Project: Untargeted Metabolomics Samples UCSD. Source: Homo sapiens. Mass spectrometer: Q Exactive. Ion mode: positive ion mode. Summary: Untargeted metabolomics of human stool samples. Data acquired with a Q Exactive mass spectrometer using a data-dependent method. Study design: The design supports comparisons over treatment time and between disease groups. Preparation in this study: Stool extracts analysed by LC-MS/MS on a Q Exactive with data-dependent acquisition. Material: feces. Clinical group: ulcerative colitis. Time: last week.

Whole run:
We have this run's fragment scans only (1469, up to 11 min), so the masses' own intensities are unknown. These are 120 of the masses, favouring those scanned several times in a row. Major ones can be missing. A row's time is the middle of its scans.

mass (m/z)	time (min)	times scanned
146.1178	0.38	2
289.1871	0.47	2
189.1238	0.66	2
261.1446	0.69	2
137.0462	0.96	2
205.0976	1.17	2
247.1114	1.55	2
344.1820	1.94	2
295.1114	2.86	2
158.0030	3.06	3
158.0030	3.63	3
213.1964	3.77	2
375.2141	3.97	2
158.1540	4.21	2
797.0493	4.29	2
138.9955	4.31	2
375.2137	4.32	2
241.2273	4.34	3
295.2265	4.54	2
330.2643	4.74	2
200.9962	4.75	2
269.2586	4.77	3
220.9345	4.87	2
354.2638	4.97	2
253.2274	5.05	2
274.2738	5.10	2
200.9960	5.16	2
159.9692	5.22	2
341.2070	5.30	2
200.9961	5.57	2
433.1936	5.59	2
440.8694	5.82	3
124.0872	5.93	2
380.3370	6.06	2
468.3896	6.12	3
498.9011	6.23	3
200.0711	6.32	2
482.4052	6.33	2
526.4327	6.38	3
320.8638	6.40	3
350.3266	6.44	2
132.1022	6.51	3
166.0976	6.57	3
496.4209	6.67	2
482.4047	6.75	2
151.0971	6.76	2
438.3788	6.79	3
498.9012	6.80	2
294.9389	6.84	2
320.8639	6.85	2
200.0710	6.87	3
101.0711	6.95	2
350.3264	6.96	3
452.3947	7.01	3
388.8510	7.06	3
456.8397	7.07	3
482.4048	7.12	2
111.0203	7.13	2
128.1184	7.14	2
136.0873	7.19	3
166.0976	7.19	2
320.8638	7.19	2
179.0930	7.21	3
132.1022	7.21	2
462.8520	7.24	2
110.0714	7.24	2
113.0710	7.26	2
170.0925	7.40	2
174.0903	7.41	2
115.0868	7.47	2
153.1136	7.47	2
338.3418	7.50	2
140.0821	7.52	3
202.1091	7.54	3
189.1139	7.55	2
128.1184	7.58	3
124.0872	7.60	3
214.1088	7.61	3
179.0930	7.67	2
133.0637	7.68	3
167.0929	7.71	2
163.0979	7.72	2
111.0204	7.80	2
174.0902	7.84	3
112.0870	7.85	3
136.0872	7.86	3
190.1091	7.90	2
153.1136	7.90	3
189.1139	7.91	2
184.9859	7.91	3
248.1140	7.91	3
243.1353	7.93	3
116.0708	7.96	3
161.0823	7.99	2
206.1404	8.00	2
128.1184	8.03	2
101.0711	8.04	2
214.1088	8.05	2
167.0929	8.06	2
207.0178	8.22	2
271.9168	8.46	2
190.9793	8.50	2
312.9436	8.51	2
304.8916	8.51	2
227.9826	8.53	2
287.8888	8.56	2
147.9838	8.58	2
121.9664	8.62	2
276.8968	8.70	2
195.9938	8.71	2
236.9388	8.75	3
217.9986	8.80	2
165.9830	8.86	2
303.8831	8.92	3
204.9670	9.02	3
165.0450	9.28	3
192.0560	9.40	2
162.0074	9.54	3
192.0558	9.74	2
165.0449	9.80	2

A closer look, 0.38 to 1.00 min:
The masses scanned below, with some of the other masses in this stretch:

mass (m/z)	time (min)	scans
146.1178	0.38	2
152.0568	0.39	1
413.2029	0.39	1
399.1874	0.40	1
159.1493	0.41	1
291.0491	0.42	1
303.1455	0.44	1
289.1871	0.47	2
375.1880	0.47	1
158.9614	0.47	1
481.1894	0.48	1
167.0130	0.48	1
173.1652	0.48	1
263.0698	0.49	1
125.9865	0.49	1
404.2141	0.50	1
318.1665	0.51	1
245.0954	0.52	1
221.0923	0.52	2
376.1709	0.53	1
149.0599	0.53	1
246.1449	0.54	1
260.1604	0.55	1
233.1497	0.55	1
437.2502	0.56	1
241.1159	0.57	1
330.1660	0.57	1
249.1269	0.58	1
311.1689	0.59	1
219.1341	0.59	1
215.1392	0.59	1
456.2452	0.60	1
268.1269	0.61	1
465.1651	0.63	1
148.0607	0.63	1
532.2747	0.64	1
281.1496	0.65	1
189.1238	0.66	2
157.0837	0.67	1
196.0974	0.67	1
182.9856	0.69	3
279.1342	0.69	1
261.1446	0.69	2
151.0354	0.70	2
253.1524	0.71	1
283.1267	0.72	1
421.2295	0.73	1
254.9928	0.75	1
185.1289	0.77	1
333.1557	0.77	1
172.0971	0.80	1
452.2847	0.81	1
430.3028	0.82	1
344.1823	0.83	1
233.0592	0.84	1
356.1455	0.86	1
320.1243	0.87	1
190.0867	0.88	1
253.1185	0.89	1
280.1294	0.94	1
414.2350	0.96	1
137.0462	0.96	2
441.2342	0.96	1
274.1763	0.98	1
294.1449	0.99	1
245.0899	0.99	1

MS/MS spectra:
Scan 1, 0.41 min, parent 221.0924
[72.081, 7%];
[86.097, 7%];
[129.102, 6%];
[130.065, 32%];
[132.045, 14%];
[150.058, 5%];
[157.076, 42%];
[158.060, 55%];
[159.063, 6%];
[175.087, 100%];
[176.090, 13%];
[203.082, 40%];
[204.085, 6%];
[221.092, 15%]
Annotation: Likely formula C11H12N2O3 ([M+H]+, ion C11H13N2O3+). Confidence 0.95.
Possible structures for C11H12N2O3 [M+H]+ (probability):
  38% Oxindolylalanine, NC(CC1C(=O)Nc2ccccc21)C(=O)O
  6% 2-amino-3-(3-hydroxyindol-3-yl)propanoic acid, NC(CC1(O)C=Nc2ccccc21)C(=O)O
  4% O=CC1CC2(O)c3ccccc3NC2(O)N1
  52% something else
Annotated peaks:
  130.065 C9H8N+ loss of C2H5NO3
  132.045 C8H6NO+ loss of C3H7NO2
  157.076 C10H9N2+ loss of CH2O2 + H2O
  158.060 C10H8NO+ loss of CH5NO2
  175.087 C10H11N2O+ loss of CH2O2
  203.082 C11H11N2O2+ loss of H2O
  221.092 precursor

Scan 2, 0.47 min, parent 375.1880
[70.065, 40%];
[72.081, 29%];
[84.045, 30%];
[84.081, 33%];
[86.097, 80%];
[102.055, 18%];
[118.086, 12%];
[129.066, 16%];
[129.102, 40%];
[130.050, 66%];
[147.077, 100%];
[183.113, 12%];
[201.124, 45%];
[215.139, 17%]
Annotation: [M+H]+ of C15H26N4O7; a weak lead is Leu-Asp-Gln, CC(C)CC(N)C(=O)NC(CC(=O)O)C(=O)NC(CCC(N)=O)C(=O)O or something close to it. Confidence 0.50.
Annotated peaks:
  70.065 C4H8N+
  72.081 C4H10N+
  84.045 C4H6NO+
  84.081 C5H10N+
  86.097 C5H12N+
  102.055 C4H8NO2+
  118.086 C5H12NO2+
  129.066 C5H9N2O2+
  129.102 C6H13N2O+
  130.050 C5H8NO3+
  147.077 C5H11N2O3+
  183.113 C9H15N2O2+ loss of C6H12N2O5
  201.124 C9H17N2O3+ loss of C6H10N2O4
  215.139 C10H19N2O3+ loss of C5H8N2O4

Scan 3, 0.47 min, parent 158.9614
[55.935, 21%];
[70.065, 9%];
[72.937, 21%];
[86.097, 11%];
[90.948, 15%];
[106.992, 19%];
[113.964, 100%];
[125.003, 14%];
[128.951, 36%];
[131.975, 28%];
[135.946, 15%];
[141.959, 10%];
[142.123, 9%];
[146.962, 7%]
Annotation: Reads as salt cluster ion. Confidence 0.80.

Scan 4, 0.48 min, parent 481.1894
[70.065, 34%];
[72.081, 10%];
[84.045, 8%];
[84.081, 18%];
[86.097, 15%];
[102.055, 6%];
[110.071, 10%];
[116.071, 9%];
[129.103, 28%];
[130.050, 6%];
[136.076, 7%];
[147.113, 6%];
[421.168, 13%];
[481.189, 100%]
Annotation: Precursor loses C2H4O2 to 421.168. Low-mass fragments fit 147.113 C6H15N2O2+, 136.076 C8H10NO+, 130.050 C5H8NO3+, 129.103 C6H13N2O+, 116.071 C5H10NO2+, 110.071 C5H8N3+, 102.055 C4H8NO2+, 86.097 C5H12N+, 84.081 C5H10N+, 84.045 C4H6NO+, 72.081 C4H10N+, 70.065 C4H8N+. Formula: undetermined. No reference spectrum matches.

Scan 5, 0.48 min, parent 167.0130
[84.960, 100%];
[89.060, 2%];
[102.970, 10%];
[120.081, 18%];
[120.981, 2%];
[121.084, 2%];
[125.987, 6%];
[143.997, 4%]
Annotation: Probably not a sample metabolite as such: calcium adduct ion, CaC5H7N2O2+. Confidence 0.86.

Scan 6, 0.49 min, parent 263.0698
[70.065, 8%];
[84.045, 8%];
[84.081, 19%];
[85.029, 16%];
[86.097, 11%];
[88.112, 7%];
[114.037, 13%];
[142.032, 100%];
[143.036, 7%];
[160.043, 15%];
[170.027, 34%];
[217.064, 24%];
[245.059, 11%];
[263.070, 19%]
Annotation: Ion formula C9H15N2O5S+; adduct and structure open. Confidence 0.99. Class: Carboxylic acids and derivatives.
Possible structures for C9H16N2O6S [M+H-H2O]+ (probability):
  16% O=C(O)CCC(O)NC(CS)C(=O)NCC(=O)O (in silico)
  84% something else
Annotated peaks:
  70.065 C4H8N+ loss of C5H7NO5S
  84.045 C4H6NO+ loss of C5H9NO4S
  84.081 C5H10N+ loss of C4H5NO5S
  85.029 C4H5O2+ loss of C5H10N2O3S
  86.097 C5H12N+ loss of C4H3NO5S
  114.037 C5H8NS+ loss of C4H7NO5
  142.032 C6H8NOS+ loss of C3H7NO4
  160.043 C6H10NO2S+ loss of C3H5NO3
  170.027 C7H8NO2S+ loss of C2H7NO3
  217.064 C8H13N2O3S+ loss of CH2O2
  245.059 C9H13N2O4S+ loss of H2O
  263.070 precursor

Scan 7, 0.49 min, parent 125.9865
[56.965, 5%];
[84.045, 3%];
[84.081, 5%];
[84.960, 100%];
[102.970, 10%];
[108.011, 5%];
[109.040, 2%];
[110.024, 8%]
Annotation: Probably not a sample metabolite as such: calcium adduct ion, CaC3H4NO2+. Confidence 0.65.

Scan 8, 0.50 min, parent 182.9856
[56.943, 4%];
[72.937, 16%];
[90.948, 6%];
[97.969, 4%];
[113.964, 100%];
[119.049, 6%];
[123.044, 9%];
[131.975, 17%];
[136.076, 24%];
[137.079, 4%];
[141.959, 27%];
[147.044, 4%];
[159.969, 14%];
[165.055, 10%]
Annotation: Probably not a sample metabolite as such: iron adduct ion, FeC5H7N2O2+. Confidence 0.77.

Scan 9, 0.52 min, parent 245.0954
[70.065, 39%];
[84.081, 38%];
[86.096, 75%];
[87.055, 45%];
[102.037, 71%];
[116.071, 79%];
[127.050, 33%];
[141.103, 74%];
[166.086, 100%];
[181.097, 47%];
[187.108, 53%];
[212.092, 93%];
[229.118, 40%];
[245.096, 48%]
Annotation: Likely formula C10H16N2O3S ([M+H]+, ion C10H17N2O3S+). A better scan would help confirm this. Confidence 0.83.
Possible structures for C10H16N2O3S [M+H]+ (probability):
  10% CC1NC(C(=O)N2CCCC2C(=O)O)CS1 (in silico)
  90% something else
Annotated peaks:
  70.065 C4H8N+ loss of C6H9NO3S
  84.081 C5H10N+ loss of C5H7NO3S
  86.096 C5H12N+ loss of C5H5NO3S
  87.055 C3H7N2O+ loss of C7H10O2S
  102.037 C4H8NS+ loss of C6H9NO3
  116.071 C5H10NO2+ loss of C5H7NOS
  127.050 C5H7N2O2+ loss of C5H10OS
  141.103 C7H13N2O+ loss of C3H4O2S
  166.086 C9H12NO2+ loss of CH5NOS
  181.097 C9H13N2O2+ loss of CH4OS
  187.108 C8H15N2O3+ loss of C2H2S
  245.096 precursor

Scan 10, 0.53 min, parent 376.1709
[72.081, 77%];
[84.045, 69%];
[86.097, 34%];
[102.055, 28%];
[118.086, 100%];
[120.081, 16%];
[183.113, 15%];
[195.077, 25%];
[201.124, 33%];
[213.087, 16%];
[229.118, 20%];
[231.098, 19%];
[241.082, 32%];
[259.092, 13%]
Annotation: [M+H]+ of C15H25N3O8; a weak lead is Glu-Glu-Val, CC(C)C(NC(=O)C(CCC(=O)O)NC(=O)C(N)CCC(=O)O)C(=O)O or something close to it. Confidence 0.56.
Annotated peaks:
  72.081 C4H10N+
  84.045 C4H6NO+
  86.097 C5H12N+
  102.055 C4H8NO2+
  118.086 C5H12NO2+
  120.081 C8H10N+
  183.113 C9H15N2O2+ loss of C6H11NO6
  195.077 C9H11N2O3+ loss of C6H15NO5
  201.124 C9H17N2O3+ loss of C6H9NO5
  213.087 C9H13N2O4+ loss of C6H13NO4
  229.118 C10H17N2O4+ loss of C5H9NO4
  231.098 C9H15N2O5+ loss of C6H11NO3
  241.082 C10H13N2O5+ loss of C5H13NO3
  259.092 C10H15N2O6+ loss of C5H11NO2

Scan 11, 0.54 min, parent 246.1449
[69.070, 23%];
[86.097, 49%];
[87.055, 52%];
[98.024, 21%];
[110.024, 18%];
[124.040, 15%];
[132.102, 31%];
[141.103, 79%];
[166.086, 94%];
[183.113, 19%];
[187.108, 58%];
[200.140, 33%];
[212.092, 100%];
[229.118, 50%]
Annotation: Likely formula C10H19N3O4 ([M+H]+, ion C10H20N3O4+). Confidence 0.98.
Possible structures for C10H19N3O4 [M+H]+ (probability):
  18% Asparaginyl-Isoleucine, CCC(C)C(NC(=O)C(N)CC(N)=O)C(=O)O
  4% Asn-Leu, CC(C)CC(NC(=O)C(N)CC(N)=O)C(=O)O
  78% something else
Annotated peaks:
  69.070 C5H9+ loss of C5H11N3O4
  86.097 C5H12N+ loss of C5H8N2O4
  87.055 C3H7N2O+ loss of C7H13NO3
  98.024 C4H4NO2+ loss of C6H16N2O2
  110.024 C5H4NO2+
  124.040 C6H6NO2+
  132.102 C6H14NO2+ loss of C4H6N2O2
  141.103 C7H13N2O+ loss of C3H7NO3
  166.086 C9H12NO2+
  183.113 C9H15N2O2+ loss of CH5NO2
  187.108 C8H15N2O3+ loss of C2H5NO
  200.140 C9H18N3O2+ loss of CH2O2
  229.118 C10H17N2O4+ loss of NH3

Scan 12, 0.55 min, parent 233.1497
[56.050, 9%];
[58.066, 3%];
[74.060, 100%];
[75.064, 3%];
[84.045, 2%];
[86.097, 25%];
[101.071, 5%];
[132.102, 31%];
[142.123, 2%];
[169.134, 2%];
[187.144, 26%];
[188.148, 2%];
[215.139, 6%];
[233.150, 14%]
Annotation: Likely formula C10H20N2O4 ([M+H]+, ion C10H21N2O4+). Confidence 0.99.
Annotated peaks:
  56.050 C3H6N+ loss of C7H15NO4
  74.060 C3H8NO+ loss of C7H13NO3
  86.097 C5H12N+ loss of C5H9NO4
  101.071 C4H9N2O+ loss of C6H12O3
  132.102 C6H14NO2+ loss of C4H7NO2
  187.144 C9H19N2O2+ loss of CH2O2
  215.139 C10H19N2O3+ loss of H2O
  233.150 precursor

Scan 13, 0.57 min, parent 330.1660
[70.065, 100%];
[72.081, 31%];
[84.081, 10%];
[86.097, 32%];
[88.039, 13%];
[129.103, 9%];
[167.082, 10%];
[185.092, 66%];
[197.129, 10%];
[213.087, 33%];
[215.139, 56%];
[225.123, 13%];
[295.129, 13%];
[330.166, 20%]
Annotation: [M+H]+ of C14H23N3O6; a weak lead is Asp-Pro-Val, CC(C)C(NC(=O)C1CCCN1C(=O)C(N)CC(=O)O)C(=O)O or something close to it. Confidence 0.65. Class: Carboxylic acids and derivatives.
Annotated peaks:
  70.065 C4H8N+
  72.081 C4H10N+
  84.081 C5H10N+
  86.097 C5H12N+
  88.039 C3H6NO2+
  129.103 C6H13N2O+
  167.082 C8H11N2O2+ loss of C6H13NO4
  185.092 C8H13N2O3+ loss of C6H11NO3
  197.129 C10H17N2O2+ loss of C4H7NO4
  213.087 C9H13N2O4+ loss of C5H11NO2
  215.139 C10H19N2O3+ loss of C4H5NO3
  225.123 C11H17N2O3+ loss of C3H7NO3
  295.129 C14H19N2O5+ loss of H2O + NH3
  330.166 precursor

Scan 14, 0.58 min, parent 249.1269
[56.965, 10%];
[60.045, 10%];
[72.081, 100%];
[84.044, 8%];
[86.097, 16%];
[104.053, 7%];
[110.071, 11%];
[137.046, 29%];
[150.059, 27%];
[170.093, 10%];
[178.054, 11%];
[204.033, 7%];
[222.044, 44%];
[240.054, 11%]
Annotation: Likely formula C10H20N2O3S ([M+H]+, ion C10H21N2O3S+). Confidence 0.94.
Annotated peaks:
  60.045 C2H6NO+ loss of C8H15NO2S
  72.081 C4H10N+ loss of C6H11NO3S
  84.044 C4H6NO+ loss of C6H15NO2S
  86.097 C5H12N+ loss of C5H9NO3S
  104.053 C4H10NS+ loss of C6H11NO3
  150.059 C5H12NO2S+ loss of C5H9NO
  178.054 C6H12NO3S+ loss of C4H9N

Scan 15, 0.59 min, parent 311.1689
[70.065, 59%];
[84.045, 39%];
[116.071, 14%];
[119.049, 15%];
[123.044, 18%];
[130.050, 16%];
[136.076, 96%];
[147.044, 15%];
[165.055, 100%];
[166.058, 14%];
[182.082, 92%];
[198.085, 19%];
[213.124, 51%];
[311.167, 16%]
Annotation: Ion formula C12H24N4NaO4+; adduct and structure open. This ion alone may not settle the call. Confidence 0.96.
Annotated peaks:
  70.065 C4H8N+
  84.045 C4H6NO+
  116.071 C5H10NO2+ loss of C7H14N3NaO2
  119.049 C8H7O+
  123.044 C7H7O2+
  130.050 C5H8NO3+ loss of C7H16N3NaO
  136.076 C8H10NO+
  147.044 C9H7O2+
  165.055 C9H9O3+
  182.082 C9H12NO3+
  198.085 C6H13N3NaO3+ loss of C6H11NO
  213.124 C10H17N2O3+ loss of C2H7N2NaO
  311.167 precursor

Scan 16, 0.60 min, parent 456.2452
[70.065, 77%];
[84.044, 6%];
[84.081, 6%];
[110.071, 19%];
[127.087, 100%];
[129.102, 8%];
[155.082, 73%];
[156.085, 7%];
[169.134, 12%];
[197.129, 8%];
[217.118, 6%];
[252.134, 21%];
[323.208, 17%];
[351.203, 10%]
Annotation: Likely formula C20H33N5O7 ([M+H]+, ion C20H34N5O7+). Confidence 0.98.
Possible structures for C20H33N5O7 [M+H]+ (probability):
  22% CC(C)C(NC(=O)C1CCCN1C(=O)C1CCCN1C(=O)CN)C(=O)NC(CO)C(=O)O (in silico)
  78% something else
Annotated peaks:
  70.065 C4H8N+
  84.044 C4H6NO+
  84.081 C5H10N+
  110.071 C5H8N3+
  127.087 C6H11N2O+
  129.102 C6H13N2O+
  155.082 C7H11N2O2+
  169.134 C9H17N2O+
  197.129 C10H17N2O2+
  217.118 C9H17N2O4+
  252.134 C12H18N3O3+
  351.203 C17H27N4O4+ loss of C3H7NO3

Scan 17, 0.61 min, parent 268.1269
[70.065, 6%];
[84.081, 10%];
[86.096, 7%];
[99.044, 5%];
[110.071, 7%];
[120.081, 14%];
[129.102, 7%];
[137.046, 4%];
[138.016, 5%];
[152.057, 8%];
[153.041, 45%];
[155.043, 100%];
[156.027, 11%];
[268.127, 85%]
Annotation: Comes out with scan 11, and together they fit one molecule, C10H19N3O4, as [M+H]+ there and [M+Na]+ here. The ion is then C10H19N3NaO4+.
Annotated peaks:
  70.065 C4H8N+ loss of C6H11N2NaO4
  84.081 C5H10N+ loss of C5H9N2NaO4
  86.096 C5H12N+ loss of C5H7N2NaO4
  99.044 C5H7O2+ loss of C5H12N3NaO2
  110.071 C5H8N3+ loss of C5H11NaO4
  120.081 C8H10N+
  129.102 C6H13N2O+ loss of C4H6NNaO3
  138.016 C4H5NNaO3+ loss of C6H14N2O
  155.043 C4H8N2NaO3+ loss of C6H11NO
  156.027 C4H7NNaO4+ loss of C6H12N2
  268.127 precursor

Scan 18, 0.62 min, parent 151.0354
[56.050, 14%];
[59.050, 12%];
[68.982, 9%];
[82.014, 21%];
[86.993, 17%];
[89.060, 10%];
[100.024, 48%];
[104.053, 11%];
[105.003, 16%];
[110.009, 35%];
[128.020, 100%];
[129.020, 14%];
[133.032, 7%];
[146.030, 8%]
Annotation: Probably not a sample metabolite as such: magnesium adduct ion, MgC5H7N2O2+. Confidence 0.79.

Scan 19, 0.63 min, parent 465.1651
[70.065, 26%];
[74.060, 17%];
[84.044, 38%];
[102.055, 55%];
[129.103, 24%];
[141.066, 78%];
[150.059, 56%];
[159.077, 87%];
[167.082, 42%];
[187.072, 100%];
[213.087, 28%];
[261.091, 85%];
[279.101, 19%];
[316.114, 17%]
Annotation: Tentative composition C17H29N4O9S+. Confidence 0.77.
Annotated peaks:
  70.065 C4H8N+
  74.060 C3H8NO+
  84.044 C4H6NO+
  102.055 C4H8NO2+
  129.103 C6H13N2O+
  141.066 C6H9N2O2+
  150.059 C5H12NO2S+
  159.077 C6H11N2O3+
  167.082 C8H11N2O2+
  187.072 C7H11N2O4+
  213.087 C9H13N2O4+
  261.091 C10H17N2O4S+
  279.101 C10H19N2O5S+ loss of C7H10N2O4
  316.114 C12H18N3O7+ loss of C5H11NO2S

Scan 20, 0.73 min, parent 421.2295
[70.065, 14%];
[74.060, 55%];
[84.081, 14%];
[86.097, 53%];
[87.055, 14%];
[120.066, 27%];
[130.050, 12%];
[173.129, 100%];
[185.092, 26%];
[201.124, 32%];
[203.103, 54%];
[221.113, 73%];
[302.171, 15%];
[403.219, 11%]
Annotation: Likely formula C17H32N4O8 ([M+H]+, ion C17H33N4O8+). Confidence 0.99. Class: Polypeptides.
Possible structures for C17H32N4O8 [M+H]+ (probability):
  7% CC(C)CC(NC(=O)C(N)CO)C(=O)NC(C(=O)NC(C(=O)O)C(C)O)C(C)O (in silico)
  5% CCC(C)C(NC(=O)C(N)CO)C(=O)NC(C(=O)NC(C(=O)O)C(C)O)C(C)O (in silico)
  88% something else
Annotated peaks:
  70.065 C4H8N+
  74.060 C3H8NO+
  84.081 C5H10N+
  86.097 C5H12N+
  87.055 C3H7N2O+
  120.066 C4H10NO3+
  130.050 C5H8NO3+
  173.129 C8H17N2O2+
  185.092 C8H13N2O3+
  201.124 C9H17N2O3+
  203.103 C8H15N2O4+
  221.113 C8H17N2O5+
  302.171 C13H24N3O5+ loss of C4H9NO3
  403.219 C17H31N4O7+ loss of H2O

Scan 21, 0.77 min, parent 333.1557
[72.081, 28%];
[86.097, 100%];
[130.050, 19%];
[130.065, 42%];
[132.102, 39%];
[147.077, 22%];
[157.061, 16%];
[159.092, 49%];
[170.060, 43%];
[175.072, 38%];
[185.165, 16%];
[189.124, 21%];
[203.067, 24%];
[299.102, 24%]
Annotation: Likely formula C16H20N4O4 ([M+H]+, ion C16H21N4O4+). Confidence 0.93.
Possible structures for C16H20N4O4 [M+H]+ (probability):
  54% tryptophylglutamine, NC(=O)CCC(NC(=O)C(N)Cc1c[nH]c2ccccc12)C(=O)O
  3% Tryptophyl-Gamma-glutamate, NC(CCC(=O)NC(=O)C(N)Cc1c[nH]c2ccccc12)C(=O)O
  43% something else
Annotated peaks:
  72.081 C4H10N+
  86.097 C5H12N+
  130.050 C5H8NO3+
  130.065 C9H8N+
  132.102 C6H14NO2+
  147.077 C5H11N2O3+ loss of C11H10N2O
  157.061 C6H9N2O3+ loss of C10H12N2O
  159.092 C10H11N2+ loss of C6H10N2O4
  170.060 C11H8NO+ loss of C5H13N3O3
  175.072 C6H11N2O4+ loss of C10H10N2
  189.124 C8H17N2O3+ loss of C8H4N2O

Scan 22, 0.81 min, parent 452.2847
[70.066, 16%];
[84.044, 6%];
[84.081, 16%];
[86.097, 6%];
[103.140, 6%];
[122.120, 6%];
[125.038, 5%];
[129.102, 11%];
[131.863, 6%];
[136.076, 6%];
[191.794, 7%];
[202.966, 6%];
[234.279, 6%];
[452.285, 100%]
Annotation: Likely formula C20H39N5O5 ([M+Na]+, ion C20H39N5NaO5+). This ion alone may not settle the call. Confidence 0.93.
Annotated peaks:
  70.066 C4H8N+
  84.044 C4H6NO+
  84.081 C5H10N+
  86.097 C5H12N+
  129.102 C6H13N2O+
  136.076 C8H10NO+
  452.285 precursor

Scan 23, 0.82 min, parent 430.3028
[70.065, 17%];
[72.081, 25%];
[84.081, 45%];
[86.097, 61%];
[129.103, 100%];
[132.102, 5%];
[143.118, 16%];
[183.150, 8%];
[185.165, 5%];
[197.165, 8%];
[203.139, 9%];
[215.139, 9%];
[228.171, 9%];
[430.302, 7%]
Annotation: Comes out with scan 22, and together they fit one molecule, C20H39N5O5, as [M+Na]+ there and [M+H]+ here. The ion is then C20H40N5O5+.
Annotated peaks:
  70.065 C4H8N+
  72.081 C4H10N+
  84.081 C5H10N+
  86.097 C5H12N+
  129.103 C6H13N2O+
  132.102 C6H14NO2+
  143.118 C7H15N2O+
  183.150 C10H19N2O+
  185.165 C10H21N2O+
  197.165 C11H21N2O+
  203.139 C9H19N2O3+
  215.139 C10H19N2O3+
  228.171 C11H22N3O2+
  430.302 precursor

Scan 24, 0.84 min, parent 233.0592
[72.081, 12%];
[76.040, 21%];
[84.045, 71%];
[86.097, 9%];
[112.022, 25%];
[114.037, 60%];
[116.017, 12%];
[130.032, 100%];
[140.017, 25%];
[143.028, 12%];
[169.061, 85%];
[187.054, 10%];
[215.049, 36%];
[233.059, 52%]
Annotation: Ion formula C8H13N2O4S+; adduct and structure open. Confidence 0.93.
Annotated peaks:
  72.081 C4H10N+ loss of C4H3NO4S
  76.040 C2H6NO2+ loss of C6H7NO2S
  84.045 C4H6NO+ loss of C4H7NO3S
  86.097 C5H12N+ loss of C3HNO4S
  112.022 C5H6NS+ loss of C3H7NO4
  114.037 C5H8NS+ loss of C3H5NO4
  116.017 C4H6NOS+ loss of C4H7NO3
  130.032 C5H8NOS+ loss of C3H5NO3
  140.017 C6H6NOS+ loss of C2H7NO3
  143.028 C5H7N2OS+ loss of C3H6O3
  169.061 C7H9N2O3+ loss of CH4OS
  187.054 C7H11N2O2S+ loss of CH2O2
  215.049 C8H11N2O3S+ loss of H2O
  233.059 precursor

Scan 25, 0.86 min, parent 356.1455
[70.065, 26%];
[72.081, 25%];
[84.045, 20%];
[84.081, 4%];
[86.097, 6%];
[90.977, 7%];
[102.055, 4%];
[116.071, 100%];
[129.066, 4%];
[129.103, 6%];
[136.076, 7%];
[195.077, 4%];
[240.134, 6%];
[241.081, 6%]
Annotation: Ion formula C15H22N3O7+; adduct and structure open. Confidence 0.99.
Possible structures (probability):
  18% Glu-Glu-Pro, NC(CCC(=O)O)C(=O)NC(CCC(=O)O)C(=O)N1CCCC1C(=O)O as [M+H-H2O]+
  13% O=C(O)CCC(NC(=O)C1CCC(=O)N1)C(=O)N1CCCC1C(=O)O as [M+H]+ (in silico)
  69% something else
Annotated peaks:
  70.065 C4H8N+
  72.081 C4H10N+
  84.045 C4H6NO+
  84.081 C5H10N+
  86.097 C5H12N+
  102.055 C4H8NO2+
  116.071 C5H10NO2+
  129.103 C6H13N2O+
  136.076 C8H10NO+
  195.077 C9H11N2O3+ loss of C6H11NO4
  240.134 C11H18N3O3+ loss of C4H4O4
  241.081 C10H13N2O5+ loss of C5H9NO2

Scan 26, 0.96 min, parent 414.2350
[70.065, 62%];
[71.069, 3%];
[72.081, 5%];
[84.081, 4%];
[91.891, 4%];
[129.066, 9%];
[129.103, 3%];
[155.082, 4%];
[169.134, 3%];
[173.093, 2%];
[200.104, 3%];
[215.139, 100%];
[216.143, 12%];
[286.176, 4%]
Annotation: Likely formula C18H31N5O6 ([M+H]+, ion C18H32N5O6+). Confidence 0.93.
Annotated peaks:
  70.065 C4H8N+
  72.081 C4H10N+
  129.066 C5H9N2O2+
  215.139 C10H19N2O3+ loss of C8H13N3O3

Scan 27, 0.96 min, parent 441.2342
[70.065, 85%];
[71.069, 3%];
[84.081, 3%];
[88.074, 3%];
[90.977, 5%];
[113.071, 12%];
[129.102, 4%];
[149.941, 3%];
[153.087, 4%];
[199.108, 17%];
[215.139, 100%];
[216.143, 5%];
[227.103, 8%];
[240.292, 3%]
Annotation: Likely formula C20H32N4O7 ([M+H]+, ion C20H33N4O7+). Confidence 0.98.
Possible structures for C20H32N4O7 [M+H]+ (probability):
  17% CC(C)C(NC(=O)C1CCCN1C(=O)C(CCC(=O)O)NC(=O)C1CCCN1)C(=O)O (in silico)
  5% CC(C)C(NC(=O)C1CCCN1C(=O)C1CCCN1C(=O)C(N)CCC(=O)O)C(=O)O (in silico)
  78% something else
Annotated peaks:
  70.065 C4H8N+
  113.071 C5H9N2O+
  199.108 C9H15N2O3+
  215.139 C10H19N2O3+
  227.103 C10H15N2O4+

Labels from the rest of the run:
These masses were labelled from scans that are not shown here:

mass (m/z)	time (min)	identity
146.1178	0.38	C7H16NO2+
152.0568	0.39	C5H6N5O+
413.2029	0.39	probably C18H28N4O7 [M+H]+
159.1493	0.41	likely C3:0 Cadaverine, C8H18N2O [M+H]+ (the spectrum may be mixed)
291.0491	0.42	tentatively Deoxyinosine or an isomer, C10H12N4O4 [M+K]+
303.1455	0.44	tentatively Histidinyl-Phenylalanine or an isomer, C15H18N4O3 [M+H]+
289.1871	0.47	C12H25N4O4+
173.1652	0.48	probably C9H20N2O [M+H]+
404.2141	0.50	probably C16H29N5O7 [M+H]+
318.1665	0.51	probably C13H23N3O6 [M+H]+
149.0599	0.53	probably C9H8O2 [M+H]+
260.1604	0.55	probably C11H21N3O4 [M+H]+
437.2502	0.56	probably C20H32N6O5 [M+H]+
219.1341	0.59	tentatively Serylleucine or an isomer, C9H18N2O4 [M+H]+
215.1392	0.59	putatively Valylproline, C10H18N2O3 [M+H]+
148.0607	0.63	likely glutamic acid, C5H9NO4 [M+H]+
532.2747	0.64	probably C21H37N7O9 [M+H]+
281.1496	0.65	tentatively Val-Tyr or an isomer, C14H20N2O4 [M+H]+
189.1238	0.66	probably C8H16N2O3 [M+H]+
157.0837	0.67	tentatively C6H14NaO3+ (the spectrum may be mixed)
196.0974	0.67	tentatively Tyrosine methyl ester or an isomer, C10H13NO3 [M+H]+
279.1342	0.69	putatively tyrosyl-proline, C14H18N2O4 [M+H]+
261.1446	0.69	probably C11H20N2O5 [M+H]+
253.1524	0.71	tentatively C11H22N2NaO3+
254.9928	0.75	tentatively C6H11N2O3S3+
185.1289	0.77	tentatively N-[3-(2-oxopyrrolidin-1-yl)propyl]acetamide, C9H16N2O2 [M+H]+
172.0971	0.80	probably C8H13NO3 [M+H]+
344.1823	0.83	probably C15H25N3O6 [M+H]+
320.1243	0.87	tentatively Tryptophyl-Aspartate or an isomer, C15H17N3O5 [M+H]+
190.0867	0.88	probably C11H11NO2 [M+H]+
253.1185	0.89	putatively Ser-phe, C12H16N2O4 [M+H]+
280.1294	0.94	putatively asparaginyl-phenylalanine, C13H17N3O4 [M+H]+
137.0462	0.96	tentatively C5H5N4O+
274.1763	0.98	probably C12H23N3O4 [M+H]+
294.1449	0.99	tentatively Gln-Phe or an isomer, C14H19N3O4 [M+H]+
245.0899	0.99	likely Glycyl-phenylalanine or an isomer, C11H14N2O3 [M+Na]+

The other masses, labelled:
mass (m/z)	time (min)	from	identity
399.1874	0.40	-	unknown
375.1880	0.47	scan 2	tentatively Leu-Asp-Gln or an isomer, C15H26N4O7 [M+H]+
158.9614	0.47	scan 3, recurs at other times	probably a salt cluster ion (perhaps background, or a peak's tail)
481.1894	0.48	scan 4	unknown
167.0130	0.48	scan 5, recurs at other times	probably a calcium adduct ion (perhaps background, or a peak's tail)
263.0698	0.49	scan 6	C9H15N2O5S+
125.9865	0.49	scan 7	probably a calcium adduct ion
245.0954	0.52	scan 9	probably C10H16N2O3S [M+H]+
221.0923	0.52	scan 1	probably C11H12N2O3 [M+H]+
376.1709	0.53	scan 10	tentatively Glu-Glu-Val or an isomer, C15H25N3O8 [M+H]+
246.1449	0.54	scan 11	probably C10H19N3O4 [M+H]+
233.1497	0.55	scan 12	probably C10H20N2O4 [M+H]+
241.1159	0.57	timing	probably [M+Na]+ of the molecule that gives 219.1341 (tentatively Serylleucine or an isomer)
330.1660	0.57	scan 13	tentatively Asp-Pro-Val or an isomer, C14H23N3O6 [M+H]+
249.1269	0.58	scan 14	probably C10H20N2O3S [M+H]+
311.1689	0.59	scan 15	probably C12H24N4NaO4+
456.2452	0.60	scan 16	probably C20H33N5O7 [M+H]+
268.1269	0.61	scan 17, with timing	probably [M+Na]+ of the molecule that gives 246.1449 (C10H19N3O4)
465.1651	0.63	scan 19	tentatively C17H29N4O9S+
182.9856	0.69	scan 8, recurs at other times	probably an iron adduct ion (perhaps background, or a peak's tail)
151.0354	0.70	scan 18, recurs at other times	probably a magnesium adduct ion (perhaps background, or a peak's tail)
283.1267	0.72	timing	probably [M+Na]+ of the molecule that gives 261.1446 (C11H20N2O5)
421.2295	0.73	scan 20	probably C17H32N4O8 [M+H]+
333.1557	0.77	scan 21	probably C16H20N4O4 [M+H]+
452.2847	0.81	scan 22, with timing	probably [M+Na]+ of the molecule that gives 430.3028 (C20H39N5O5)
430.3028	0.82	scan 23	probably C20H39N5O5 [M+H]+
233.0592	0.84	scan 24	C8H13N2O4S+
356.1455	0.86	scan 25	C15H22N3O7+
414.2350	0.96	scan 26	probably C18H31N5O6 [M+H]+
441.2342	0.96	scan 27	probably C20H32N4O7 [M+H]+

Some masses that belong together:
- At 0.54 min, 2 masses probably come from one molecule, C10H19N3O4: 246.1449 [M+H]+ and 268.1269 [M+Na]+.
- At 0.59 min, 2 masses probably come from one molecule, tentatively Serylleucine or an isomer (C9H18N2O4): 219.1341 [M+H]+ and 241.1159 [M+Na]+.
- At 0.69 min, 2 masses probably come from one molecule, C11H20N2O5: 261.1446 [M+H]+ and 283.1267 [M+Na]+.
- At 0.82 min, 2 masses probably come from one molecule, C20H39N5O5: 430.3028 [M+H]+ and 452.2847 [M+Na]+.